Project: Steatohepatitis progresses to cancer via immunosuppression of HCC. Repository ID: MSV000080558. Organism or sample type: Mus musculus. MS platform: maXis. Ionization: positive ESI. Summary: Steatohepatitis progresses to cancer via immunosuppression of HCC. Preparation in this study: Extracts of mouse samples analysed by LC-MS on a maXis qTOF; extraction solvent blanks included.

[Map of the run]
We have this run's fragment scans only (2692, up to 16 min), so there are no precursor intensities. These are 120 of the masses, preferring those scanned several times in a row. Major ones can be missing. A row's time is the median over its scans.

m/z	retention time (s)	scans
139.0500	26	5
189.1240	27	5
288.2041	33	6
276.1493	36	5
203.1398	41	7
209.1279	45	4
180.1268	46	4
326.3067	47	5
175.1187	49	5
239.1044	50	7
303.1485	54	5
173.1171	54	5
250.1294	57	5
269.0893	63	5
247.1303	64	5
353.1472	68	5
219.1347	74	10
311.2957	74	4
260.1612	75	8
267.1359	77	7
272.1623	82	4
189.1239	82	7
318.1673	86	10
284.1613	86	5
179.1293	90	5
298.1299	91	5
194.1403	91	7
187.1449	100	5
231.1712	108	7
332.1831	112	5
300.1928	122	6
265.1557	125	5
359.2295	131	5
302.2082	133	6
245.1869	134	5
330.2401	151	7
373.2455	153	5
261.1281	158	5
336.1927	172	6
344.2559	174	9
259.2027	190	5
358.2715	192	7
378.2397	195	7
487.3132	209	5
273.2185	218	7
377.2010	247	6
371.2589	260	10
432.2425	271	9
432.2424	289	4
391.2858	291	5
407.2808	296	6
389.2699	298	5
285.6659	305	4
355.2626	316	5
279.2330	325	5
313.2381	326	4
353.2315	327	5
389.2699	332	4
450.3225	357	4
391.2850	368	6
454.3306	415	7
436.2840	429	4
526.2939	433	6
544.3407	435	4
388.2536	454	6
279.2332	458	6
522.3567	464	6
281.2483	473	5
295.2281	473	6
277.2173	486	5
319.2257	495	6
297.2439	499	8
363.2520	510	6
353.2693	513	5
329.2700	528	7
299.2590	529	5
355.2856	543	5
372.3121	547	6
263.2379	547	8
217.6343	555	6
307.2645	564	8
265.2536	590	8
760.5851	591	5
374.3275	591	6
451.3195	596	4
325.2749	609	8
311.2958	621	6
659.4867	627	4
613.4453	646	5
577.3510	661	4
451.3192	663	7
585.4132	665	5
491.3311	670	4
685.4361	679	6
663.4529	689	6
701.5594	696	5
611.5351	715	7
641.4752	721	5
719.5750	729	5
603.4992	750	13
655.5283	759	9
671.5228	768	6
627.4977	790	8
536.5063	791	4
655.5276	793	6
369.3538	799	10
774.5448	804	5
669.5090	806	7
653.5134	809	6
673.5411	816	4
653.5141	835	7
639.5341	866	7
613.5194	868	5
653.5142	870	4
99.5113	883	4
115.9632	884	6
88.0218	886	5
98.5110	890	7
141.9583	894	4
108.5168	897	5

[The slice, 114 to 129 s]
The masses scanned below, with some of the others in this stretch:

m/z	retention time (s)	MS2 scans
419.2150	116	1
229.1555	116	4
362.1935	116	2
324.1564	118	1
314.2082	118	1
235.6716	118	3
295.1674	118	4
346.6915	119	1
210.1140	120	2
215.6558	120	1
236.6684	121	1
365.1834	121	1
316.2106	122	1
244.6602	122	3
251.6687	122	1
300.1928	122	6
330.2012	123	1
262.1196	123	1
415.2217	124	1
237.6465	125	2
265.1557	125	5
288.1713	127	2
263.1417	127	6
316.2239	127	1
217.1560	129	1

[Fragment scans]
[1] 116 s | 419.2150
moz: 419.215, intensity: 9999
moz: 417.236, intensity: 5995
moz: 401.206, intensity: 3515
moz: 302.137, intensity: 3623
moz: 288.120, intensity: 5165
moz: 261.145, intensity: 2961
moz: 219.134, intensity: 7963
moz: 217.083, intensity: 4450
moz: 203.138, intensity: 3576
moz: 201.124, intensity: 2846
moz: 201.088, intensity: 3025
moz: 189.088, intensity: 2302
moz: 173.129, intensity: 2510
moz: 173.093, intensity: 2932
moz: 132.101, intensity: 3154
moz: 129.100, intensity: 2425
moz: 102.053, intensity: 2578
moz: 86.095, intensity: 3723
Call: Ion C17H31N4O8+, likely [M+H]+ of C17H30N4O8; structure open. Estimated probability 0.79.
Peaks: 86.095 C5H12N+; 132.101 C6H14NO2+; 173.093 C7H13N2O3+; 173.129 C8H17N2O2+; 189.088 C7H13N2O4+; 201.088 C11H11N3O+•; 201.124 C9H17N2O3+; 203.138 C9H19N2O3+; 217.083 C11H11N3O2+•; 219.134 C9H19N2O4+; 261.145 C11H21N2O5+; 419.215 C17H31N4O8+ (precursor)

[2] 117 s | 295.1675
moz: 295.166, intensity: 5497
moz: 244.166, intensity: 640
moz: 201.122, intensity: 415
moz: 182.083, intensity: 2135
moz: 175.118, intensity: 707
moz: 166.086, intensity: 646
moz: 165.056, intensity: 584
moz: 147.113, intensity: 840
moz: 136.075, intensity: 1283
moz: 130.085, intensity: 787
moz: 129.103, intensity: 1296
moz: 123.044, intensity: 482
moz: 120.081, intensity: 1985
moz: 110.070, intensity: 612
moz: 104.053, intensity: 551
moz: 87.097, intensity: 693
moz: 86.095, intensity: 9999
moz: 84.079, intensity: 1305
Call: The ion is C15H23N2O4+.

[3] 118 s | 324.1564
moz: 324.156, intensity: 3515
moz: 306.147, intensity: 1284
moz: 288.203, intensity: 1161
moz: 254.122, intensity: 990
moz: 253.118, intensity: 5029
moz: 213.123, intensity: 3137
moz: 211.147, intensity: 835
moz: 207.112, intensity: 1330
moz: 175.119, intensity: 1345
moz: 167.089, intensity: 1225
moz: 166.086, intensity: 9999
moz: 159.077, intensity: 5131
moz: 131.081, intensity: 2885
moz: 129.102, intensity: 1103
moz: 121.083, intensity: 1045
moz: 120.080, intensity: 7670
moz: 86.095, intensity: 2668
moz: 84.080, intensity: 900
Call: [M+H]+ of C15H21N3O5; probably Ala-Ser-Phe, CC(N)C(=O)NC(CO)C(=O)NC(Cc1ccccc1)C(=O)O or a near isomer. Estimated probability 0.74.
Peaks: 84.080 C5H10N+; 86.095 C5H12N+; 120.080 C8H10N+; 129.102 C6H13N2O+; 131.081 C5H11N2O2+; 159.077 C6H11N2O3+; 166.086 C9H12NO2+; 207.112 C11H15N2O2+; 213.123 C10H17N2O3+; 253.118 C12H17N2O4+; 324.156 C15H22N3O5+ (precursor)

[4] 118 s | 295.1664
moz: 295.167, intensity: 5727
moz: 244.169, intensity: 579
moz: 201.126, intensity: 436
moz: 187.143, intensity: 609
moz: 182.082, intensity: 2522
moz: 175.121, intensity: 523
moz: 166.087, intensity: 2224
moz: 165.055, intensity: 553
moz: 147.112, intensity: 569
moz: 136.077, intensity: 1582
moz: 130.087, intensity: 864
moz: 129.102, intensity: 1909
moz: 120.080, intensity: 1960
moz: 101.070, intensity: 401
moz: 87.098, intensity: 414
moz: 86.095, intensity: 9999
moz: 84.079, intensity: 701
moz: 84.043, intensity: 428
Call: The ion is C15H23N2O4+.

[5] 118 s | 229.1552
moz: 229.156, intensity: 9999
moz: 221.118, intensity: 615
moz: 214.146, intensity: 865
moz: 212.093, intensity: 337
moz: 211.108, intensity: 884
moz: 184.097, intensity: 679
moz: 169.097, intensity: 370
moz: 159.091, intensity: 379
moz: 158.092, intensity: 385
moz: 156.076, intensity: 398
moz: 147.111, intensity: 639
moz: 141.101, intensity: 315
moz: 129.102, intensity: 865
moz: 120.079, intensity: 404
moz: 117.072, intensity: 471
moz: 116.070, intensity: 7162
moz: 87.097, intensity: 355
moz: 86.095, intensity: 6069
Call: Ion C11H21N2O3+, likely [M+H]+ of C11H20N2O3; structure open. Estimated probability 0.79. Class: Carboxylic acids and derivatives.
Possible structures for C11H20N2O3 [M+H]+ (probability): H-Ile-Pro-OH, CCC(C)C(N)C(=O)N1CCCC1C(=O)O (0.07); Leucylproline, CC(C)CC(N)C(=O)N1CCCC1C(=O)O (0.06); other (0.87)
Peaks: 116.070 C5H10NO2+; 129.102 C6H13N2O+; 141.101 C7H13N2O+; 159.091 C10H11N2+; 169.097 C8H13N2O2+; 184.097 C9H14NO3+; 229.156 C11H21N2O3+ (precursor)

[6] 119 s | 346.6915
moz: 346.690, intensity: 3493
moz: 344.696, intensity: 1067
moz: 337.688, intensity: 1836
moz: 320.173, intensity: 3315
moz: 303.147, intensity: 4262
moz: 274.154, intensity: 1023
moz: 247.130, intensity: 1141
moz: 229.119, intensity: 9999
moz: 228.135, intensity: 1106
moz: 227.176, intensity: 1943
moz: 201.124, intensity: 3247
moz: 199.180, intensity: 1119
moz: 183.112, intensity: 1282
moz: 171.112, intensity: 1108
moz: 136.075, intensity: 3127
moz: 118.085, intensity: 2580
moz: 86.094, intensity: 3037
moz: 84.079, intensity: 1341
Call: Small ions: 118.085 C5H12NO2+. No formula scored well. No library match.

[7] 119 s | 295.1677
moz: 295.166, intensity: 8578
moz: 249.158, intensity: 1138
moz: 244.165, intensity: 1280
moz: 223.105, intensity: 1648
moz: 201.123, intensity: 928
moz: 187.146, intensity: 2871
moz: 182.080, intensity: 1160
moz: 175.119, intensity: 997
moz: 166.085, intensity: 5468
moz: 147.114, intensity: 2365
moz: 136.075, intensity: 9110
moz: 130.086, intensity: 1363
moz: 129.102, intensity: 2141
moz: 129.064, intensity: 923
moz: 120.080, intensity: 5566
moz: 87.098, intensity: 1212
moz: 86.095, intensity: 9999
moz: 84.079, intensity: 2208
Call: The ion is C15H23N2O4+. Estimated probability 0.99. Class: Carboxylic acids and derivatives.
Peaks: 120.080 C8H10N+; 129.102 C6H13N2O+; 130.086 C6H12NO2+; 136.075 C8H10NO+; 166.085 C9H12NO2+; 182.080 C9H12NO3+; 201.123 C9H17N2O3+; 249.158 C14H21N2O2+; 295.166 C15H23N2O4+ (precursor)

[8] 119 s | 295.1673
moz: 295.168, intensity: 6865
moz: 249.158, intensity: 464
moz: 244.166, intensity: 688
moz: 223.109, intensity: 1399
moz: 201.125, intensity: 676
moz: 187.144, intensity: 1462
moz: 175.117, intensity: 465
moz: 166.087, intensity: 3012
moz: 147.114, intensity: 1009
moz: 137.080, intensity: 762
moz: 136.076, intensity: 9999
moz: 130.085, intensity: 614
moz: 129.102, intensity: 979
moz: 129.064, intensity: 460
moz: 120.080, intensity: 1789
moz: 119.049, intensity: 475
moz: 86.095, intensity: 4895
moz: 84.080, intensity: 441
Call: Small ions: 129.102 C6H13N2O+, 120.080 C8H10N+. Often a marker: 120.080 (phenylalanine immonium); isomers are possible. No formula scored well. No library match.

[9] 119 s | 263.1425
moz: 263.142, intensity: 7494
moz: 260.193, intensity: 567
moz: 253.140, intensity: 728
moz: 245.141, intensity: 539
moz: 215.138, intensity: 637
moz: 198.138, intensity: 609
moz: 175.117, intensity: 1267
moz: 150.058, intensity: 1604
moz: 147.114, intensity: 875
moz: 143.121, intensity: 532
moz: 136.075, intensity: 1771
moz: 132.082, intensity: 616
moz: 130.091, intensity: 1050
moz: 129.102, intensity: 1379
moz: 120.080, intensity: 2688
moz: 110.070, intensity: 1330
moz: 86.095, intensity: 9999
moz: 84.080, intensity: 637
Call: Tentative composition C11H23N2O3S+.

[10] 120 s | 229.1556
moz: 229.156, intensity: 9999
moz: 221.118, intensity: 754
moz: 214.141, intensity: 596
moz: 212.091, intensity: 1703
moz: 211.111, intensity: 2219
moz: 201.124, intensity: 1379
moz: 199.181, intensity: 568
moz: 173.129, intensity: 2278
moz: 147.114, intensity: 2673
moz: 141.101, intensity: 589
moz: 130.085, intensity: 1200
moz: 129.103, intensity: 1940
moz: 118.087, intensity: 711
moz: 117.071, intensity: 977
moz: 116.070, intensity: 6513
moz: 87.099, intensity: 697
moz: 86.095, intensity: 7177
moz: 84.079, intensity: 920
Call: Ion C11H21N2O3+, likely [M+H]+ of C11H20N2O3; structure open. Estimated probability 0.85. Class: Carboxylic acids and derivatives.
Peaks: 86.095 C5H12N+; 116.070 C5H10NO2+; 118.087 C5H12NO2+; 130.085 C6H12NO2+; 141.101 C7H13N2O+; 173.129 C8H17N2O2+; 201.124 C9H17N2O3+; 229.156 C11H21N2O3+ (precursor)

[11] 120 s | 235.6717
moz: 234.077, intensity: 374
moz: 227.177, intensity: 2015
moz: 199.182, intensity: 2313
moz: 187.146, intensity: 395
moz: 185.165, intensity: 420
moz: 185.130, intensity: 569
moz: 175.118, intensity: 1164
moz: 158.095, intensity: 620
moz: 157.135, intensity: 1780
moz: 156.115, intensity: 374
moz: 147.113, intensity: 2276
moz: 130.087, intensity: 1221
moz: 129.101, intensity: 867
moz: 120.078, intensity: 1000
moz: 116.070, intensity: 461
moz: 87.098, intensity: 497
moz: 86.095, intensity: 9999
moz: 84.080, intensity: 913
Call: No formula scored well. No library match.

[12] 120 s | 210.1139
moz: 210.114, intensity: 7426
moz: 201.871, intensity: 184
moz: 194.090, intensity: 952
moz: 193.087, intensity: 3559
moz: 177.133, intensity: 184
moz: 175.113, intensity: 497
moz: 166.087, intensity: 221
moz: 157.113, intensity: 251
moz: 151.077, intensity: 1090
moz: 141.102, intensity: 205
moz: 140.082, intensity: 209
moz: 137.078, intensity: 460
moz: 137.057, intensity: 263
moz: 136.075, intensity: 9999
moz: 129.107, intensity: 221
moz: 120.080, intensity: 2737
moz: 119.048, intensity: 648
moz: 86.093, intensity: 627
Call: Neutral losses: NH3 to 193.087. Small ions: 120.080 C8H10N+. Often a marker: 120.080 (phenylalanine immonium); isomers are possible. No formula scored well. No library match.

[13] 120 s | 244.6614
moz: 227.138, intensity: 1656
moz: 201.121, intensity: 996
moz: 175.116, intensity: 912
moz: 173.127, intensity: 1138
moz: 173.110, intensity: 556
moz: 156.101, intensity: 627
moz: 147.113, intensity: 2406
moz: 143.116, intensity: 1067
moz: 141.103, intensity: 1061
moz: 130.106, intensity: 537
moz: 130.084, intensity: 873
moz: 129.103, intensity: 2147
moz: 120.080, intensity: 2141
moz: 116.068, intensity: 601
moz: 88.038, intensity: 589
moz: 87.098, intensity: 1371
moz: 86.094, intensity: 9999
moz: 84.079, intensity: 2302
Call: No formula scored well. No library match.

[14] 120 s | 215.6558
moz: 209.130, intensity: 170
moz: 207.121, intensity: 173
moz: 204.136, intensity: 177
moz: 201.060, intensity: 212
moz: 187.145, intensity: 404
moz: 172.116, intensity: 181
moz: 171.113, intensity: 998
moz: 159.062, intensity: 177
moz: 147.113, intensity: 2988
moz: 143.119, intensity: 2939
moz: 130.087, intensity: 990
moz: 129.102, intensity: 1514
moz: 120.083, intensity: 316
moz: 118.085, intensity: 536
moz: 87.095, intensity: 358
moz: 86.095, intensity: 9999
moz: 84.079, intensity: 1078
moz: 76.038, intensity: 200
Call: No formula scored well. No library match.

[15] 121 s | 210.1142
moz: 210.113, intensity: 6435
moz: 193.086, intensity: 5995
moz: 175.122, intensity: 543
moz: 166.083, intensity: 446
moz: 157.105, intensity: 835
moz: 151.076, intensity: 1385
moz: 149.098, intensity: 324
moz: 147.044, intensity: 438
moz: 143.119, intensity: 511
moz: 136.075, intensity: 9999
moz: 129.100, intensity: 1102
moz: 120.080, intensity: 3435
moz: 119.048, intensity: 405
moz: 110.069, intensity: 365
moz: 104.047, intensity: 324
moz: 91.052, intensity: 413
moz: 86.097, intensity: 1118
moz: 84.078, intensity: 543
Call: [M+H]+ of C11H15NO3, probably Tyrosine ethyl ester, CCOC(=O)C(N)Cc1ccc(O)cc1. Estimated probability 0.77. Class: Carboxylic acids and derivatives.
Possible structures for C11H15NO3 [M+H]+ (probability): Tyrosine ethyl ester, CCOC(=O)C(N)Cc1ccc(O)cc1 (0.77); other (0.23)
Peaks: 86.097 C5H12N+; 119.048 C8H7O+; 120.080 C8H10N+ phenylalanine immonium; 136.075 C8H10NO+ tyrosine immonium; 147.044 C9H7O2+; 151.076 C9H11O2+; 193.086 C11H13O3+; 210.113 C11H16NO3+ (precursor)

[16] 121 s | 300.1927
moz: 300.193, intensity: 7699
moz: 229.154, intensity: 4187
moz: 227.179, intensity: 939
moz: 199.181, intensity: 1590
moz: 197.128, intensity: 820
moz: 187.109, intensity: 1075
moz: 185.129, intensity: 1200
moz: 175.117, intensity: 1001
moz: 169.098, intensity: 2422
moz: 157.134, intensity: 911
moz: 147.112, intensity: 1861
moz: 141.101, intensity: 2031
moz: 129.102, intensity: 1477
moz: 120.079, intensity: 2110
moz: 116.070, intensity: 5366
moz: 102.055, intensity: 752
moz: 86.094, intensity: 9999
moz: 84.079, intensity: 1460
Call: Ion C14H26N3O4+, likely [M+H]+ of C14H25N3O4; structure open. Estimated probability 0.94.
Peaks: 102.055 C4H8NO2+; 116.070 C5H10NO2+; 120.079 C8H10N+; 129.102 C6H13N2O+; 141.101 C7H13N2O+; 147.112 C6H15N2O2+; 157.134 C8H17N2O+; 185.129 C9H17N2O2+; 187.109 C11H13N3+•; 197.128 C10H17N2O2+; 199.181 C11H23N2O+; 229.154 C11H21N2O3+; 300.193 C14H26N3O4+ (precursor)

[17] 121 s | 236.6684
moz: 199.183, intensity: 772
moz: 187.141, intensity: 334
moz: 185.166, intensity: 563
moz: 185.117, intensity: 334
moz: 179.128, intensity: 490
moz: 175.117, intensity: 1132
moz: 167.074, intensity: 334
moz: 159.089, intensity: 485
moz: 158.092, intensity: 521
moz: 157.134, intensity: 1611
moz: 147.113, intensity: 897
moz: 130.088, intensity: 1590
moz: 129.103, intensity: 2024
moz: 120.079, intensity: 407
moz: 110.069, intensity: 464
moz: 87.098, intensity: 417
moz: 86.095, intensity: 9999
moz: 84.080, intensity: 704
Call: No formula scored well. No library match.

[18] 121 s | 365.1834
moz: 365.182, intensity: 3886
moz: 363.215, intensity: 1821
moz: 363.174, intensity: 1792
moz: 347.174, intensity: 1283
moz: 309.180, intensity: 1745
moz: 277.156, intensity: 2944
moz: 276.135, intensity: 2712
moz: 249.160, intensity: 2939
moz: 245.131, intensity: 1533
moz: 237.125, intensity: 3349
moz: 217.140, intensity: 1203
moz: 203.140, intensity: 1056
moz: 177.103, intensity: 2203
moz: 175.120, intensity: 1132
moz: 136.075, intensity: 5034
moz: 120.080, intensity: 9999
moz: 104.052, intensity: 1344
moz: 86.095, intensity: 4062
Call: No formula scored well. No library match.

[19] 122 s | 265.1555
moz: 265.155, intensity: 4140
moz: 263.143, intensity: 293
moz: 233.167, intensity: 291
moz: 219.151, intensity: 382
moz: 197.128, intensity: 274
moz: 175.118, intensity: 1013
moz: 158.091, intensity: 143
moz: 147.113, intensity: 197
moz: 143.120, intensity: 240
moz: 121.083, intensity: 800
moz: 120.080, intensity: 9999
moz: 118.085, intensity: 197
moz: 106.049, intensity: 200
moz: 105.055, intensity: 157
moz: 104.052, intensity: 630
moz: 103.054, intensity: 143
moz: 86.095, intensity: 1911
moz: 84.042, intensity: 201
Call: Ion C14H21N2O3+, likely [M+H]+ of C14H20N2O3; structure open. Estimated probability 0.92. Class: Carboxylic acids and derivatives. A better scan would help confirm this.
Peaks: 120.080 C8H10N+; 265.155 C14H21N2O3+ (precursor)

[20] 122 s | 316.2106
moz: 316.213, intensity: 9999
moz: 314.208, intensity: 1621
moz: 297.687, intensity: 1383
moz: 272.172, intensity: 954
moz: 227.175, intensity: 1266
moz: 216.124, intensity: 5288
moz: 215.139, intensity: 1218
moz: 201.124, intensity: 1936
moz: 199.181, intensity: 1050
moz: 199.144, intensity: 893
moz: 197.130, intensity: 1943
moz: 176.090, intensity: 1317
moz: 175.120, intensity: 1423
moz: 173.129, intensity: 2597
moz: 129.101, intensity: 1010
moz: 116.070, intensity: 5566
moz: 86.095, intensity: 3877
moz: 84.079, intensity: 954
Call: Tentative composition C16H30NO5+. A better scan would help confirm this.

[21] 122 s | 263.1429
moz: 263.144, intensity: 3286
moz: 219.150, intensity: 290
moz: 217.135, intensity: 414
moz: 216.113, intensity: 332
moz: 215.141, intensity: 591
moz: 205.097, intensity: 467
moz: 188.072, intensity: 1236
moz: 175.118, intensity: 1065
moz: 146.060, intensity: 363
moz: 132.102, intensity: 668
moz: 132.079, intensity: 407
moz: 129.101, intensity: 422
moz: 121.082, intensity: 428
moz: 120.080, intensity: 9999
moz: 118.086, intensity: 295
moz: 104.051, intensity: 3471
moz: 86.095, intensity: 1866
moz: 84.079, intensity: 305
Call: [M+H]+ of C11H22N2O3S; probably Leu-met, CSCCC(NC(=O)C(N)CC(C)C)C(=O)O or a near isomer. Estimated probability 0.70. Class: Carboxylic acids and derivatives. A better scan would help confirm this.
Possible structures for C11H22N2O3S [M+H]+ (probability): Leu-met, CSCCC(NC(=O)C(N)CC(C)C)C(=O)O (0.23); H-Ile-Met-OH, CCC(C)C(N)C(=O)NC(CCSC)C(=O)O (0.06); other (0.71)
Peaks: 104.051 C4H10NS+; 120.080 C8H10N+; 129.101 C6H13N2O+; 132.102 C6H14NO2+; 217.135 C10H21N2OS+; 263.144 C11H23N2O3S+ (precursor)

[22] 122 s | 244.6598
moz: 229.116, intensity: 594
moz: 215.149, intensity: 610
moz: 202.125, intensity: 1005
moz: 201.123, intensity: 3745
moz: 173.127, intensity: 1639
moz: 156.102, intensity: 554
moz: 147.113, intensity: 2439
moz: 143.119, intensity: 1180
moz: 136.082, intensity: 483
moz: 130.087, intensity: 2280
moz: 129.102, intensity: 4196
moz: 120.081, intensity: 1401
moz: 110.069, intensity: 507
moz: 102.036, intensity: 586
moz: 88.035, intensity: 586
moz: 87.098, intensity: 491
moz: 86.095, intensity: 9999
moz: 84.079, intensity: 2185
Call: No formula scored well. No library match.

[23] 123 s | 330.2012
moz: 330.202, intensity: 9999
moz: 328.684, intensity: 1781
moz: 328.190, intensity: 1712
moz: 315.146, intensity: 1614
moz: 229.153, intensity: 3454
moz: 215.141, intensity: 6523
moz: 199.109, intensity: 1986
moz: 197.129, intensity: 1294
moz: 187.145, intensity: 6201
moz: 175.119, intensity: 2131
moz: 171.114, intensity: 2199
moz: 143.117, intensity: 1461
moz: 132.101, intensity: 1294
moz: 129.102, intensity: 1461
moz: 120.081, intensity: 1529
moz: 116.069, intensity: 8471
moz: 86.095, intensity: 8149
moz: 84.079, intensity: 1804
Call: Ion C15H28N3O5+, likely [M+H]+ of C15H27N3O5; structure open. Estimated probability 0.91. Class: Carboxylic acids and derivatives. A better scan would help confirm this.
Possible structures for C15H27N3O5 [M+H]+ (probability): Thr-Leu-Pro, CC(C)CC(NC(=O)C(N)C(C)O)C(=O)N1CCCC1C(=O)O (0.07); Thr-Ile-Pro, CCC(C)C(NC(=O)C(N)C(C)O)C(=O)N1CCCC1C(=O)O (0.05); other (0.88)
Peaks: 116.069 C5H10NO2+; 120.081 C8H10N+; 129.102 C6H13N2O+; 132.101 C6H14NO2+; 143.117 C7H15N2O+; 171.114 C8H15N2O2+; 187.145 C9H19N2O2+; 197.129 C10H17N2O2+; 199.109 C9H15N2O3+; 215.141 C13H17N3+•; 229.153 C11H21N2O3+; 330.202 C15H28N3O5+ (precursor)

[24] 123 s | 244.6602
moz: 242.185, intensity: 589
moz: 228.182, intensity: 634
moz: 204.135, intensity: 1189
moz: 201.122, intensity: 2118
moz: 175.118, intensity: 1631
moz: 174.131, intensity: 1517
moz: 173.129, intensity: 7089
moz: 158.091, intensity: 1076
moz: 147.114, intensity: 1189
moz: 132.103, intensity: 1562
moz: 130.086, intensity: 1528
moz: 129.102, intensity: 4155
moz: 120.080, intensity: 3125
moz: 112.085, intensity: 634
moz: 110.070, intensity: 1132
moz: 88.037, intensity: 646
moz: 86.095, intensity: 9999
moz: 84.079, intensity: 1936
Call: No formula scored well. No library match.

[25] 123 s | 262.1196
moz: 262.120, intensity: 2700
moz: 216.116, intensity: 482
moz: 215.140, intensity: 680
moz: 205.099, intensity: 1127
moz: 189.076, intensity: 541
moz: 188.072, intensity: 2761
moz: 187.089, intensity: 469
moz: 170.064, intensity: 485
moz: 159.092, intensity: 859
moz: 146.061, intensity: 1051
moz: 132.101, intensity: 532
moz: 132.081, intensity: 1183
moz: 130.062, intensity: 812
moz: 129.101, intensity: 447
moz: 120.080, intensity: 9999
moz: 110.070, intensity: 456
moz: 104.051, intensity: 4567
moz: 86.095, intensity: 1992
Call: Ion C13H16N3O3+, likely [M+H]+ of C13H15N3O3; structure open. Estimated probability 0.85. Class: Carboxylic acids and derivatives.
Possible structures for C13H15N3O3 [M+H]+ (probability): Glycyl-tryptophan, NCC(=O)NC(Cc1c[nH]c2ccccc12)C(=O)O (0.49); other (0.51)
Peaks: 86.095 C5H12N+; 120.080 C8H10N+; 132.081 C9H10N+; 146.061 C9H8NO+; 159.092 C10H11N2+; 188.072 C11H10NO2+; 262.120 C13H16N3O3+ (precursor)

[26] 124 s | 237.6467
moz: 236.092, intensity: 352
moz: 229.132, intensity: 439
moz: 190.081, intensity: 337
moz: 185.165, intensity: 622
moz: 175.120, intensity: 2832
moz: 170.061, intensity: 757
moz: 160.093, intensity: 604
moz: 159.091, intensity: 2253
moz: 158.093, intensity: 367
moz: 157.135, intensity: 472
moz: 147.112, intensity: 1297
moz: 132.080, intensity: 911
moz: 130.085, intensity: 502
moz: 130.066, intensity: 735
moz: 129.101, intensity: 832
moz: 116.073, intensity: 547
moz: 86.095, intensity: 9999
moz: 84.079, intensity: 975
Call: No formula scored well. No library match.

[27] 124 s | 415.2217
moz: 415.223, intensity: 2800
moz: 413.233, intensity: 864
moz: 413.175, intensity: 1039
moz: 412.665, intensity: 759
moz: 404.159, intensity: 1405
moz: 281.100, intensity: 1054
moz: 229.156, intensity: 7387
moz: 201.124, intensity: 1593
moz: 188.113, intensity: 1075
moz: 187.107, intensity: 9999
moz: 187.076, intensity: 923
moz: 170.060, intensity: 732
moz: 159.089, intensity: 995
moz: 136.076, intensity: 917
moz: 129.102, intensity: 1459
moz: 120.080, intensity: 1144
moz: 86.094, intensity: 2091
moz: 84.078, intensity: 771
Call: Tentative composition C18H31N4O7+. A better scan would help confirm this. Estimated probability 0.70.
Peaks: 120.080 C8H10N+; 129.102 C6H13N2O+; 136.076 C8H10NO+; 170.060 C11H8NO+; 187.107 C8H15N2O3+; 201.124 C9H17N2O3+; 229.156 C11H21N2O3+; 415.223 C18H31N4O7+ (precursor)

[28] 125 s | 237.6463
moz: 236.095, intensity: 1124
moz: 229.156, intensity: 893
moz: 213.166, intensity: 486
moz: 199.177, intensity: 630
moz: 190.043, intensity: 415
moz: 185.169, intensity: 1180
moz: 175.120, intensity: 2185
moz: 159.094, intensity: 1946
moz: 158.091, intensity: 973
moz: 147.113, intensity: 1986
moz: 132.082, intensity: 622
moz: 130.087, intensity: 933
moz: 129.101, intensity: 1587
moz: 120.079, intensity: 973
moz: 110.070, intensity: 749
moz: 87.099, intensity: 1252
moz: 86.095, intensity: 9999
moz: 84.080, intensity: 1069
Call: No formula scored well. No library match.

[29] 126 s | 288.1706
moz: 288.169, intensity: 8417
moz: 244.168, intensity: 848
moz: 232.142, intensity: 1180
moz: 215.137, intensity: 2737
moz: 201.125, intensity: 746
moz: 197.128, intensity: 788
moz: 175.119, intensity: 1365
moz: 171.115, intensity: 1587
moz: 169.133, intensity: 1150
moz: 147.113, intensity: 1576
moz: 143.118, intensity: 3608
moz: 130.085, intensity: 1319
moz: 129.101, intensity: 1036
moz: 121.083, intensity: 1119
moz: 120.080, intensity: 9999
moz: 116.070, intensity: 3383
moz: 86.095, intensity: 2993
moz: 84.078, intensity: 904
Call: Small ions: 120.080 C8H10N+, 116.070 C5H10NO2+. Often a marker: 120.080 (phenylalanine immonium); isomers are possible. Candidate ion formulas, none certain: C16H22N3O2+ 0.44. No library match.

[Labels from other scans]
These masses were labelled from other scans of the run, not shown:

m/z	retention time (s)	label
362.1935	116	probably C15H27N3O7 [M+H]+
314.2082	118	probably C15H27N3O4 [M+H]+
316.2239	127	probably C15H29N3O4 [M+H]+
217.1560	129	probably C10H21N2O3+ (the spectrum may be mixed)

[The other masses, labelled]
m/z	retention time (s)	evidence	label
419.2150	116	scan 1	probably C17H30N4O8 [M+H]+
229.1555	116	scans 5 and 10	probably C11H20N2O3 [M+H]+
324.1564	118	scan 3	likely Ala-Ser-Phe or an isomer, C15H21N3O5 [M+H]+
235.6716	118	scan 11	unassigned
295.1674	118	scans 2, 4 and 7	probably C15H23N2O4+
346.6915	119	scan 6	unassigned
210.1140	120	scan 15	likely Tyrosine ethyl ester, C11H15NO3 [M+H]+
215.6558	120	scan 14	unassigned
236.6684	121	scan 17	unassigned
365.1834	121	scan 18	unassigned
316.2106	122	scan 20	tentatively C16H30NO5+
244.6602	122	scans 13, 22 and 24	unassigned
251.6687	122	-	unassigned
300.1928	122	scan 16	probably C14H25N3O4 [M+H]+
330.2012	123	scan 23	probably C15H27N3O5 [M+H]+
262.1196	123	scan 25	probably C13H15N3O3 [M+H]+
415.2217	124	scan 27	tentatively C18H31N4O7+
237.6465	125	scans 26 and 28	unassigned
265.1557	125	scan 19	probably C14H20N2O3 [M+H]+
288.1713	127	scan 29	unassigned
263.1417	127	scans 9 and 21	likely Leu-met or an isomer, C11H22N2O3S [M+H]+